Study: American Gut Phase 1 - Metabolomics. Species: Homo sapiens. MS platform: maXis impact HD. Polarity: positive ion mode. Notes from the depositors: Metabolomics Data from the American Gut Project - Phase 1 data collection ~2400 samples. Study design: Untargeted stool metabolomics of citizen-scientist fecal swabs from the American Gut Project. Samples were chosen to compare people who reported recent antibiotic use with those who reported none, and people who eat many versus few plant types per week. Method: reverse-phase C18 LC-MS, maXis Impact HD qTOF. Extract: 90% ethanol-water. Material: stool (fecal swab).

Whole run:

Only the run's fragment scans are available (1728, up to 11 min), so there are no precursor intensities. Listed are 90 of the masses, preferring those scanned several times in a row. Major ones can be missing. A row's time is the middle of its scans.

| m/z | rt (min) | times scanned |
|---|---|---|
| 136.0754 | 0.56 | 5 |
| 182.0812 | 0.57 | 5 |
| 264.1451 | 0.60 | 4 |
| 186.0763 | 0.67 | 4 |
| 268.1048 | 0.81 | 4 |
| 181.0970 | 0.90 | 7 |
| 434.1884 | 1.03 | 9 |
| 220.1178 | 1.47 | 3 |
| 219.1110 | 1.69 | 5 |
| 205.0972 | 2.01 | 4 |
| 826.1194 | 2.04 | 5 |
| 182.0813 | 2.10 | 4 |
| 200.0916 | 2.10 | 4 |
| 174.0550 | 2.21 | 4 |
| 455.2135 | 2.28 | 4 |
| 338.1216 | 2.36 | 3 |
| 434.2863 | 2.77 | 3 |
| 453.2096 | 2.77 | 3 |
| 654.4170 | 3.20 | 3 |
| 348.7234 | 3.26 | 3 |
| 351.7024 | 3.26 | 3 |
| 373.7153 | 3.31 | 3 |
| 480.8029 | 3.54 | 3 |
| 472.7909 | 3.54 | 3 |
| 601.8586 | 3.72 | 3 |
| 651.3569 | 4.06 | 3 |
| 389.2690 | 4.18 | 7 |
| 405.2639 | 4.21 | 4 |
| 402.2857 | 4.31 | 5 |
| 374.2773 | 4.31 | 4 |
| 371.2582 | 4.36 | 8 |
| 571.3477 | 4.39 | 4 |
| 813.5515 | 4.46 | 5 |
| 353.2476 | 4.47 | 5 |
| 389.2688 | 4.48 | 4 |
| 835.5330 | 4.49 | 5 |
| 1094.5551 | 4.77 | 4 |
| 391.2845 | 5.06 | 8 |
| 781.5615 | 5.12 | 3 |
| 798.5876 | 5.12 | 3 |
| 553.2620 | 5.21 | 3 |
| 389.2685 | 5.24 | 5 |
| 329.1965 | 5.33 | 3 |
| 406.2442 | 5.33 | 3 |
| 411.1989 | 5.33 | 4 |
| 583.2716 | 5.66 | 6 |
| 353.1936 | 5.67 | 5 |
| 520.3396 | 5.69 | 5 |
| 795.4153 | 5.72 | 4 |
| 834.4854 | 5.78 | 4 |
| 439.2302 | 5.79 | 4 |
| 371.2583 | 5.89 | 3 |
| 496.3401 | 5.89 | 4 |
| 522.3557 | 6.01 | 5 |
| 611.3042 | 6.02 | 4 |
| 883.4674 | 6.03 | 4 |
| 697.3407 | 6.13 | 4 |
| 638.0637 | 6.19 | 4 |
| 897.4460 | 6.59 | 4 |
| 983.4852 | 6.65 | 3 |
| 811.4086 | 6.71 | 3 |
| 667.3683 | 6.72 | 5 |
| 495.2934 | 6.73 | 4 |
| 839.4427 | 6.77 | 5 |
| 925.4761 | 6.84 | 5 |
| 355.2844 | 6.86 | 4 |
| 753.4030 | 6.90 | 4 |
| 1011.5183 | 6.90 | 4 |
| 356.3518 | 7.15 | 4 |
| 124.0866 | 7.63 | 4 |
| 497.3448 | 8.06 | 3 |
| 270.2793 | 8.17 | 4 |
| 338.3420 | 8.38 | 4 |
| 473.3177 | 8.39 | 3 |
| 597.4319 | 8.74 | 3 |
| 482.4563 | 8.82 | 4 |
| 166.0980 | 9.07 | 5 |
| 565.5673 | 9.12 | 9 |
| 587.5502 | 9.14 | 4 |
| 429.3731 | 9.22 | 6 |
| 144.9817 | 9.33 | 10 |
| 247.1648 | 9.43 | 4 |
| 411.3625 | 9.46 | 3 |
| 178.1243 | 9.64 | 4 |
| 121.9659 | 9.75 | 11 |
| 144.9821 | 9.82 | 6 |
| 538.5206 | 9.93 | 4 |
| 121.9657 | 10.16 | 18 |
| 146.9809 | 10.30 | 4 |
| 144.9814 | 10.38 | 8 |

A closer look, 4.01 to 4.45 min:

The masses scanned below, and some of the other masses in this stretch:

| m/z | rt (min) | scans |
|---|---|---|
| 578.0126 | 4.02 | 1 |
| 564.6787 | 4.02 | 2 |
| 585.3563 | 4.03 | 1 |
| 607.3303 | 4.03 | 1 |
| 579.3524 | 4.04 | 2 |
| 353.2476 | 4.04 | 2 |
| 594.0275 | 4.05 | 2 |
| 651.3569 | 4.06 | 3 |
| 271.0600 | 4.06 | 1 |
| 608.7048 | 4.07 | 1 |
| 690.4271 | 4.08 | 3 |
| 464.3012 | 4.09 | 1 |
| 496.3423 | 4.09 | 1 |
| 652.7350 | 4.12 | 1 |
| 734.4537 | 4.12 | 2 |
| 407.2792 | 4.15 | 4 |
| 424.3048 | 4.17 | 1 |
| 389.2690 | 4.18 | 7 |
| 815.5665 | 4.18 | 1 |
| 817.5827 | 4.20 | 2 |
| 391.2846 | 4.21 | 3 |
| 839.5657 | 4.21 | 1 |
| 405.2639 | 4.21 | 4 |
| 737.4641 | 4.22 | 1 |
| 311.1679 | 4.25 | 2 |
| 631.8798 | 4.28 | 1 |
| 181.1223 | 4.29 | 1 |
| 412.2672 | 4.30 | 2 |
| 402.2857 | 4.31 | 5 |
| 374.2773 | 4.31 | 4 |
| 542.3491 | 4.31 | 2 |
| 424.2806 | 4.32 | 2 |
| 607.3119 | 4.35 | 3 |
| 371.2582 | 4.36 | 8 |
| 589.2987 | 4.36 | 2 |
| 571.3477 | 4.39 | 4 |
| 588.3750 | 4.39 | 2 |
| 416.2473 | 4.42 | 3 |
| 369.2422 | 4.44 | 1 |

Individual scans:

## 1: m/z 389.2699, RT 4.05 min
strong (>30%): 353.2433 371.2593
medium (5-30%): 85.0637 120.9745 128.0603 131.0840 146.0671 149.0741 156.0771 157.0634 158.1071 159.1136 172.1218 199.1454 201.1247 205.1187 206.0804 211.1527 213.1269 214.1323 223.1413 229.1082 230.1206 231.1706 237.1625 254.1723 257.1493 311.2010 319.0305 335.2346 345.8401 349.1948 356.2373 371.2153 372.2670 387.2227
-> Tentative composition C24H37O4+.

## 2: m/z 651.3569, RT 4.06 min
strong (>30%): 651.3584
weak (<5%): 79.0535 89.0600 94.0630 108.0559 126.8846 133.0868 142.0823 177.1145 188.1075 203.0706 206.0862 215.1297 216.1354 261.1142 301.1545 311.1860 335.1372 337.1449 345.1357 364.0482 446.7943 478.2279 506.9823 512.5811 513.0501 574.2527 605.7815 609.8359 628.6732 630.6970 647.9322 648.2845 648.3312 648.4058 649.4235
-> Tentative composition C29H56NaO14+. Another ion of the same compound would help confirm this.

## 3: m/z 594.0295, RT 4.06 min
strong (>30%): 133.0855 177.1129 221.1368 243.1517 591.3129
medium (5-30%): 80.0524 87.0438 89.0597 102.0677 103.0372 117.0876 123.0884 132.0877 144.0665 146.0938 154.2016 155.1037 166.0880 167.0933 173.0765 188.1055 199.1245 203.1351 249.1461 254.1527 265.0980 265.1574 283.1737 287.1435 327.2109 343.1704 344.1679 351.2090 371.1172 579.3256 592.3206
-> By mass alone: 133.0855 C6H13O3+, 89.0597 C4H9O2+, 87.0438 C4H7O2+. Often a marker: 133.0855 (polyethylene glycol unit), 89.0597 (polyethylene glycol unit); isomers are possible.

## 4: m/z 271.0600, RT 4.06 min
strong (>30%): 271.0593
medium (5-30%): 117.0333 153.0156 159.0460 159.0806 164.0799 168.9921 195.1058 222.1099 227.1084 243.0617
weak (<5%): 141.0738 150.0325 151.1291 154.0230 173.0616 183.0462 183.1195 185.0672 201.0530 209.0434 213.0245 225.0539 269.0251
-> Tentative composition C15H11O5+.

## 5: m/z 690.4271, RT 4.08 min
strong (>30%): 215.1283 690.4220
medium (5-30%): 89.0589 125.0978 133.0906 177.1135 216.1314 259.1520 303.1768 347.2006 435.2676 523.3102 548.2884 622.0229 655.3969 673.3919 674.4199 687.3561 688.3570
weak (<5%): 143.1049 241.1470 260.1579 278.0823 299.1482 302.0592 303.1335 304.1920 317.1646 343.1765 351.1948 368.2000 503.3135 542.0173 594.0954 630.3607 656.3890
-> Tentative composition C31H64NO15+. Another ion of the same compound would help confirm this.

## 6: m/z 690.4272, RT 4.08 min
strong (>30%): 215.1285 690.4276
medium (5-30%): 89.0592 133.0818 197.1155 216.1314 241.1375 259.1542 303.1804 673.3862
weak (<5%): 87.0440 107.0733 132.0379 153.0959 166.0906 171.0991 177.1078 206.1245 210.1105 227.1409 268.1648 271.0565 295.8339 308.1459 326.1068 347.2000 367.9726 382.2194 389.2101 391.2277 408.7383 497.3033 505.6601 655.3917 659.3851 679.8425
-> Tentative composition C31H64NO15+. Another ion of the same compound would help confirm this.

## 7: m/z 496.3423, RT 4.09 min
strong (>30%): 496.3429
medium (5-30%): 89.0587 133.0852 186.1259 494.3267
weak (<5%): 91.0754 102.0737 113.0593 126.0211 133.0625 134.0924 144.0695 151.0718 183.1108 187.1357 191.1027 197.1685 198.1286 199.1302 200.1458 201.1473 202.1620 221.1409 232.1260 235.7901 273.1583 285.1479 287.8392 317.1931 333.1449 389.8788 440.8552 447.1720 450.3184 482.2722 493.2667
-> By mass alone: 113.0593 C6H9O2+, 91.0754 C4H11O2+.

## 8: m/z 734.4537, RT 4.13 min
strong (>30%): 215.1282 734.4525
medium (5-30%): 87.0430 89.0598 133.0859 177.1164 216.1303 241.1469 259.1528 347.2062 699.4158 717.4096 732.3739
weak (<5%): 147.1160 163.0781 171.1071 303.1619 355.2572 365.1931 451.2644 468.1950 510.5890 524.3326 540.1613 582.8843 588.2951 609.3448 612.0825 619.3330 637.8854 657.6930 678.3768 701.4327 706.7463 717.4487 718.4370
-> C33H68NO16+; most likely C33H64O16 as [M+NH4]+. No structure assigned. A better scan would help confirm this. Confidence 0.88.
Fragment ions:
  734.4525 = C33H68NO16+ precursor
  699.4158 = C33H63O15+ (H2O + NH3 lost)
  347.2062 = C17H31O7+
  259.1528 = C13H23O5+
  215.1282 = C11H19O4+
  147.1160 = C11H15+
  133.0859 = C6H13O3+
  89.0598 = C4H9O2+
  87.0430 = C4H7O2+
Possible structures for C33H64O16 [M+NH4]+ (probability):
  O=C(O)CCCCCCCC(=O)OCCOCCOCCOCCOCCOCCOCCOCCOCCOCCOCCOCCO (in silico) 0.16
  none of these 0.84

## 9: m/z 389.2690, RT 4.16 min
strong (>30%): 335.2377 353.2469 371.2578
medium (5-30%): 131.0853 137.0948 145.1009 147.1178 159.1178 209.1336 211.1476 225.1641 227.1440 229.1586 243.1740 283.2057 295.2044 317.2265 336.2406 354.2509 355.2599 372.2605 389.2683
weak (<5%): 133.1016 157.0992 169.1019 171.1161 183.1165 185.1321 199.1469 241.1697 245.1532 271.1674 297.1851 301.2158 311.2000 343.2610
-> Likely 7-Ketodeoxycholic acid, CC(CCC(=O)O)C1CCC2C3C(=O)CC4CC(O)CCC4(C)C3CC(O)C12C or a close isomer (C24H38O5, [M+H-H2O]+). Confidence 0.75. Class: Steroids and steroid derivatives.
Fragment ions:
  389.2683 = C24H37O4+ precursor
  371.2578 = C24H35O3+ (H2O lost)
  353.2469 = C24H33O2+ (2 H2O lost)
  343.2610 = C23H35O2+ (CH2O2 lost)
  317.2265 = C24H29+
  311.2000 = C21H27O2+
  295.2044 = C21H27O+
  283.2057 = C20H27O+ (C4H10O3 lost)
  245.1532 = C16H21O2+ (C8H16O2 lost)
  243.1740 = C17H23O+ (C7H14O3 lost)
  229.1586 = C16H21O+ (C8H16O3 lost)
  225.1641 = C17H21+ (C7H16O4 lost)
  211.1476 = C16H19+ (C8H18O4 lost)
  185.1321 = C14H17+
  171.1161 = C13H15+
  145.1009 = C11H13+
  137.0948 = C9H13O+
  133.1016 = C10H13+
  131.0853 = C10H11+
Possible structures (probability):
  7-Ketodeoxycholic acid, CC(CCC(=O)O)C1CCC2C3C(=O)CC4CC(O)CCC4(C)C3CC(O)C12C as [M+H-H2O]+ 0.35
  CC(CCC(=O)O)C1CCC2C3=CCC4CC(O)CCC4(C)C3=CC(O)C21C as [M+H]+ 0.04
  none of these 0.61

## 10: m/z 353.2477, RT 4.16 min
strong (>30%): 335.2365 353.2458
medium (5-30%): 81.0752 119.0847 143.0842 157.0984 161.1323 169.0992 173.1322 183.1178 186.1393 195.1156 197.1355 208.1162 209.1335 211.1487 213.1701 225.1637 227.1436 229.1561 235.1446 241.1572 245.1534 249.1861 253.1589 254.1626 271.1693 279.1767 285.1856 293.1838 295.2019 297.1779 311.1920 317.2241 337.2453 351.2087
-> The ion is C24H33O2+.

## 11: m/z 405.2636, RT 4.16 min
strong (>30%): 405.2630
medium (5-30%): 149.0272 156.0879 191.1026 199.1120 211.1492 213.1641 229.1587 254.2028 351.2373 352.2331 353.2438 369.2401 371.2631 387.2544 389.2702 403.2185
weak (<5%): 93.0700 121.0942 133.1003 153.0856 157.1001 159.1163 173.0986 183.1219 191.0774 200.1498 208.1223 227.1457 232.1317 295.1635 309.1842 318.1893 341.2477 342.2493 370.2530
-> C24H37O5+; most likely C24H36O5 as [M+H]+. No structure assigned.

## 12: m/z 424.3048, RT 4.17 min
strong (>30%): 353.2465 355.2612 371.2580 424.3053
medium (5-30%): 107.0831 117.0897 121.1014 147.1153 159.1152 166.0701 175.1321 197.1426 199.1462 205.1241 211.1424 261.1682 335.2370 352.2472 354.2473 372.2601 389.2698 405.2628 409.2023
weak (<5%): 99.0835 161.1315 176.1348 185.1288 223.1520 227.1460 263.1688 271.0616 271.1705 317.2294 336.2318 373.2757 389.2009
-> Elutes with scan 9, and together they fit one molecule, C24H38O5, as [M+H-H2O]+ there and [M+NH4]+ here. That would make the ion C24H42NO5+.
Fragment ions:
  424.3053 = C24H42NO5+ precursor
  371.2580 = C24H35O3+ (2 H2O + NH3 lost)
  353.2465 = C24H33O2+
  352.2472 = C20H34NO4+ (C4H8O lost)
  336.2318 = C23H30NO+
  335.2370 = C24H31O+
  261.1682 = C13H25O5+ (C11H17N lost)
  175.1321 = C9H19O3+
  166.0701 = C5H12NO5+
  161.1315 = C12H17+
  121.1014 = C9H13+
  117.0897 = C6H13O2+
Possible structures for C24H38O5 [M+NH4]+ (probability):
  3-alpha-7-beta-12-keto, CC(CCC(=O)O)C1CCC2C3C(O)CC4CC(O)CCC4(C)C3CC(=O)C12C 0.22
  7-Ketodeoxycholic acid, CC(CCC(=O)O)C1CCC2C3C(=O)CC4CC(O)CCC4(C)C3CC(O)C12C 0.12
  3beta,7alpha,12alpha-Trihydroxychol-5-en-24-oic Acid, CC(CCC(=O)O)C1CCC2C3C(O)C=C4CC(O)CCC4(C)C3CC(O)C12C 0.10
  3-Dehydrocholic acid, CC(CCC(=O)O)C1CCC2C3C(O)CC4CC(=O)CCC4(C)C3CC(O)C12C 0.03
  none of these 0.53

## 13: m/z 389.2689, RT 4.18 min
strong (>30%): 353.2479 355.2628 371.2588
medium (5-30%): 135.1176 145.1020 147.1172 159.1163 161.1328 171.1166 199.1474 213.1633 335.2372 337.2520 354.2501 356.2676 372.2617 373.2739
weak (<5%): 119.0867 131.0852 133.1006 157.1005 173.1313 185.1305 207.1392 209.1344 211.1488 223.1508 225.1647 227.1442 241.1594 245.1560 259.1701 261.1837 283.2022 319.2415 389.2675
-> The ion is C24H37O4+.

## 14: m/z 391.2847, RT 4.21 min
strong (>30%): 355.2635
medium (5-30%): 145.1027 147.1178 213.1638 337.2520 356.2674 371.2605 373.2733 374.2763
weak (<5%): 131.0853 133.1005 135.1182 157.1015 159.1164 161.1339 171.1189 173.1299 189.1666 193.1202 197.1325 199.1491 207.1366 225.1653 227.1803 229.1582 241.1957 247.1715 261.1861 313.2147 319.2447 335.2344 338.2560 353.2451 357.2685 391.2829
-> Likely cholic acid, CC(CCC(=O)O)C1CCC2C3C(O)CC4CC(O)CCC4(C)C3CC(O)C12C or a close isomer (C24H40O5, [M+H-H2O]+). Confidence 0.76.
Fragment ions:
  391.2829 = C24H39O4+ precursor
  373.2733 = C24H37O3+ (H2O lost)
  355.2635 = C24H35O2+ (2 H2O lost)
  337.2520 = C24H33O+ (3 H2O lost)
  213.1638 = C16H21+ (C8H18O4 lost)
  133.1005 = C10H13+
Possible structures (probability):
  cholic acid, CC(CCC(=O)O)C1CCC2C3C(O)CC4CC(O)CCC4(C)C3CC(O)C12C as [M+H-H2O]+ 0.36
  CC(CCC(=O)O)C1CCC2C3CCC4CC(O)CCC4(C)C34OC4CC12C as [M+H]+ 0.04
  3beta-Hydroxy-11-oxo-5beta-cholan-24-oic Acid, CC(CCC(=O)O)C1CCC2C3CCC4CC(O)CCC4(C)C3C(=O)CC12C as [M+H]+ 0.04
  CC(CCC(=O)O)C1CCC2C3C(O)CC4CC(O)CCC4(C)C3C(O)CC12C as [M+H-H2O]+ 0.04
  3alpha,12alpha,15alpha-Trihydroxy-5beta-cholan-24-oic Acid, CC(CCC(=O)O)C1CC(O)C2C3CCC4CC(O)CCC4(C)C3CC(O)C12C as [M+H-H2O]+ 0.04
  none of these 0.48

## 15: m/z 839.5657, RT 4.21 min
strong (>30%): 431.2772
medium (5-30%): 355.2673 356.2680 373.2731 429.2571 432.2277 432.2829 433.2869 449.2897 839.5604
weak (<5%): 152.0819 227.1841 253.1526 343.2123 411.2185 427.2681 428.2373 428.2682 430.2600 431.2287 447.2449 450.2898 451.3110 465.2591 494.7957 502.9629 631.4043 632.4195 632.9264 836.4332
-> Comes out with scan 14, and the two masses fit one molecule, C24H40O5, as [M+H-H2O]+ there and [2M+Na]+ here. That would make the ion C48H80NaO10+.
Fragment ions:
  839.5604 = C48H80NaO10+ precursor
  449.2897 = C26H41O6+
  429.2571 = C33H33+
  427.2681 = C23H39O7+
  373.2731 = C24H37O3+

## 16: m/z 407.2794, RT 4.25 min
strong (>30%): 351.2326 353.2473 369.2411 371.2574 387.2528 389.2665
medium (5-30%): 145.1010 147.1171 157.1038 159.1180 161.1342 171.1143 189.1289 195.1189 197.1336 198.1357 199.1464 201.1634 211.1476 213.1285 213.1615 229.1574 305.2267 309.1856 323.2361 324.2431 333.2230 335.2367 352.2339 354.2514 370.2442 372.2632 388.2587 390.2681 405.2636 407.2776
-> Elutes with scan 9, and together they fit one molecule, C24H38O5, as [M+H-H2O]+ there and [M+H]+ here. The ion is then C24H39O5+.

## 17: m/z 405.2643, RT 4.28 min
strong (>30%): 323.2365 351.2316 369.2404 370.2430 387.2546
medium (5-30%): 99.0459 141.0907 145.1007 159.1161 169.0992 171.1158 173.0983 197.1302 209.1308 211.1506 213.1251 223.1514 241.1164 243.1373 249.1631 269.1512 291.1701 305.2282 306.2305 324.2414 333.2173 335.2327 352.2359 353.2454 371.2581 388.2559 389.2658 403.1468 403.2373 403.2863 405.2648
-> The ion is C24H37O5+. A better scan would help confirm this.

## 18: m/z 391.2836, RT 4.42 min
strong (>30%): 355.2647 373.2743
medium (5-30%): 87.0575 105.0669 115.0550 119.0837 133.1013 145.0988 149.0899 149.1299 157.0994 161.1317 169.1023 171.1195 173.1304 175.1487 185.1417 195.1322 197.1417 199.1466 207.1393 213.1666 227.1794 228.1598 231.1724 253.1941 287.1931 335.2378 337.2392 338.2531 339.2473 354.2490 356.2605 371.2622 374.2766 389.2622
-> The ion is C24H39O4+.

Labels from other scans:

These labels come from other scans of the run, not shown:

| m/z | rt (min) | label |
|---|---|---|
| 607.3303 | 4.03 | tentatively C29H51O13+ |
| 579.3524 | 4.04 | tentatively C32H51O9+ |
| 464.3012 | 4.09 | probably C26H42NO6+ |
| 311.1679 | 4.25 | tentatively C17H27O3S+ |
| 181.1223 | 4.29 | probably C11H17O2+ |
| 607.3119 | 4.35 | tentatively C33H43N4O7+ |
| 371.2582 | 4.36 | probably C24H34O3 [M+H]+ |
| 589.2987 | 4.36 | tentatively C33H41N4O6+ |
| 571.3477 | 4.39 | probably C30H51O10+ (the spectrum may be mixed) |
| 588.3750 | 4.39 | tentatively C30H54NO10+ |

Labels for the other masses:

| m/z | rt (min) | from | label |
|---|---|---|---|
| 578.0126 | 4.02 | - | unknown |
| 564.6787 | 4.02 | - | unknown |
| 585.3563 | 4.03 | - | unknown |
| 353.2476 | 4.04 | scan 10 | probably C24H33O2+ |
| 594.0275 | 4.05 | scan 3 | unknown |
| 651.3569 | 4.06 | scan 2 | tentatively C29H56NaO14+ |
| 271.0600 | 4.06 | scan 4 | tentatively C15H11O5+ |
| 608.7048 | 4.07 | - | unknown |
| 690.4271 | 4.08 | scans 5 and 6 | tentatively C31H64NO15+ |
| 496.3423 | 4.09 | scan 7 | unknown |
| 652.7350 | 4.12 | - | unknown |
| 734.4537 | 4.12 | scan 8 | probably C33H64O16 [M+NH4]+ |
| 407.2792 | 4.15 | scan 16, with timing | probably [M+H]+ of the molecule that gives 389.2690 (likely 7-Ketodeoxycholic acid or an isomer) |
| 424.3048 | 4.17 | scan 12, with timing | probably [M+NH4]+ of the molecule that gives 389.2690 (likely 7-Ketodeoxycholic acid or an isomer) |
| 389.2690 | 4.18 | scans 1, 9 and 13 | likely 7-Ketodeoxycholic acid or an isomer, C24H38O5 [M+H-H2O]+ |
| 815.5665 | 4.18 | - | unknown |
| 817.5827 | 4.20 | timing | probably [2M+H]+ of the molecule that gives 391.2846 (likely cholic acid or an isomer) |
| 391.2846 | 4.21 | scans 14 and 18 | likely cholic acid or an isomer, C24H40O5 [M+H-H2O]+ |
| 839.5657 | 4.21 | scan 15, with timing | probably [2M+Na]+ of the molecule that gives 391.2846 (likely cholic acid or an isomer) |
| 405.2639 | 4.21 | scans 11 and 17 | probably C24H36O5 [M+H]+ |
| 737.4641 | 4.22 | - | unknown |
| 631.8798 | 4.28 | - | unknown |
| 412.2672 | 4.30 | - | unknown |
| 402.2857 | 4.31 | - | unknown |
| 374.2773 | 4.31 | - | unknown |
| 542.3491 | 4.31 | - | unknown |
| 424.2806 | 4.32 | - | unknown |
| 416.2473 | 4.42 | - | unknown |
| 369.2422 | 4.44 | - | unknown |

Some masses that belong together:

- At 4.18 min, 3 masses probably come from one molecule, likely 7-Ketodeoxycholic acid or an isomer (C24H38O5): 389.2690 [M+H-H2O]+, 407.2792 [M+H]+ and 424.3048 [M+NH4]+.
- At 4.21 min, 3 masses probably come from one molecule, likely cholic acid or an isomer (C24H40O5): 391.2846 [M+H-H2O]+, 817.5827 [2M+H]+ and 839.5657 [2M+Na]+.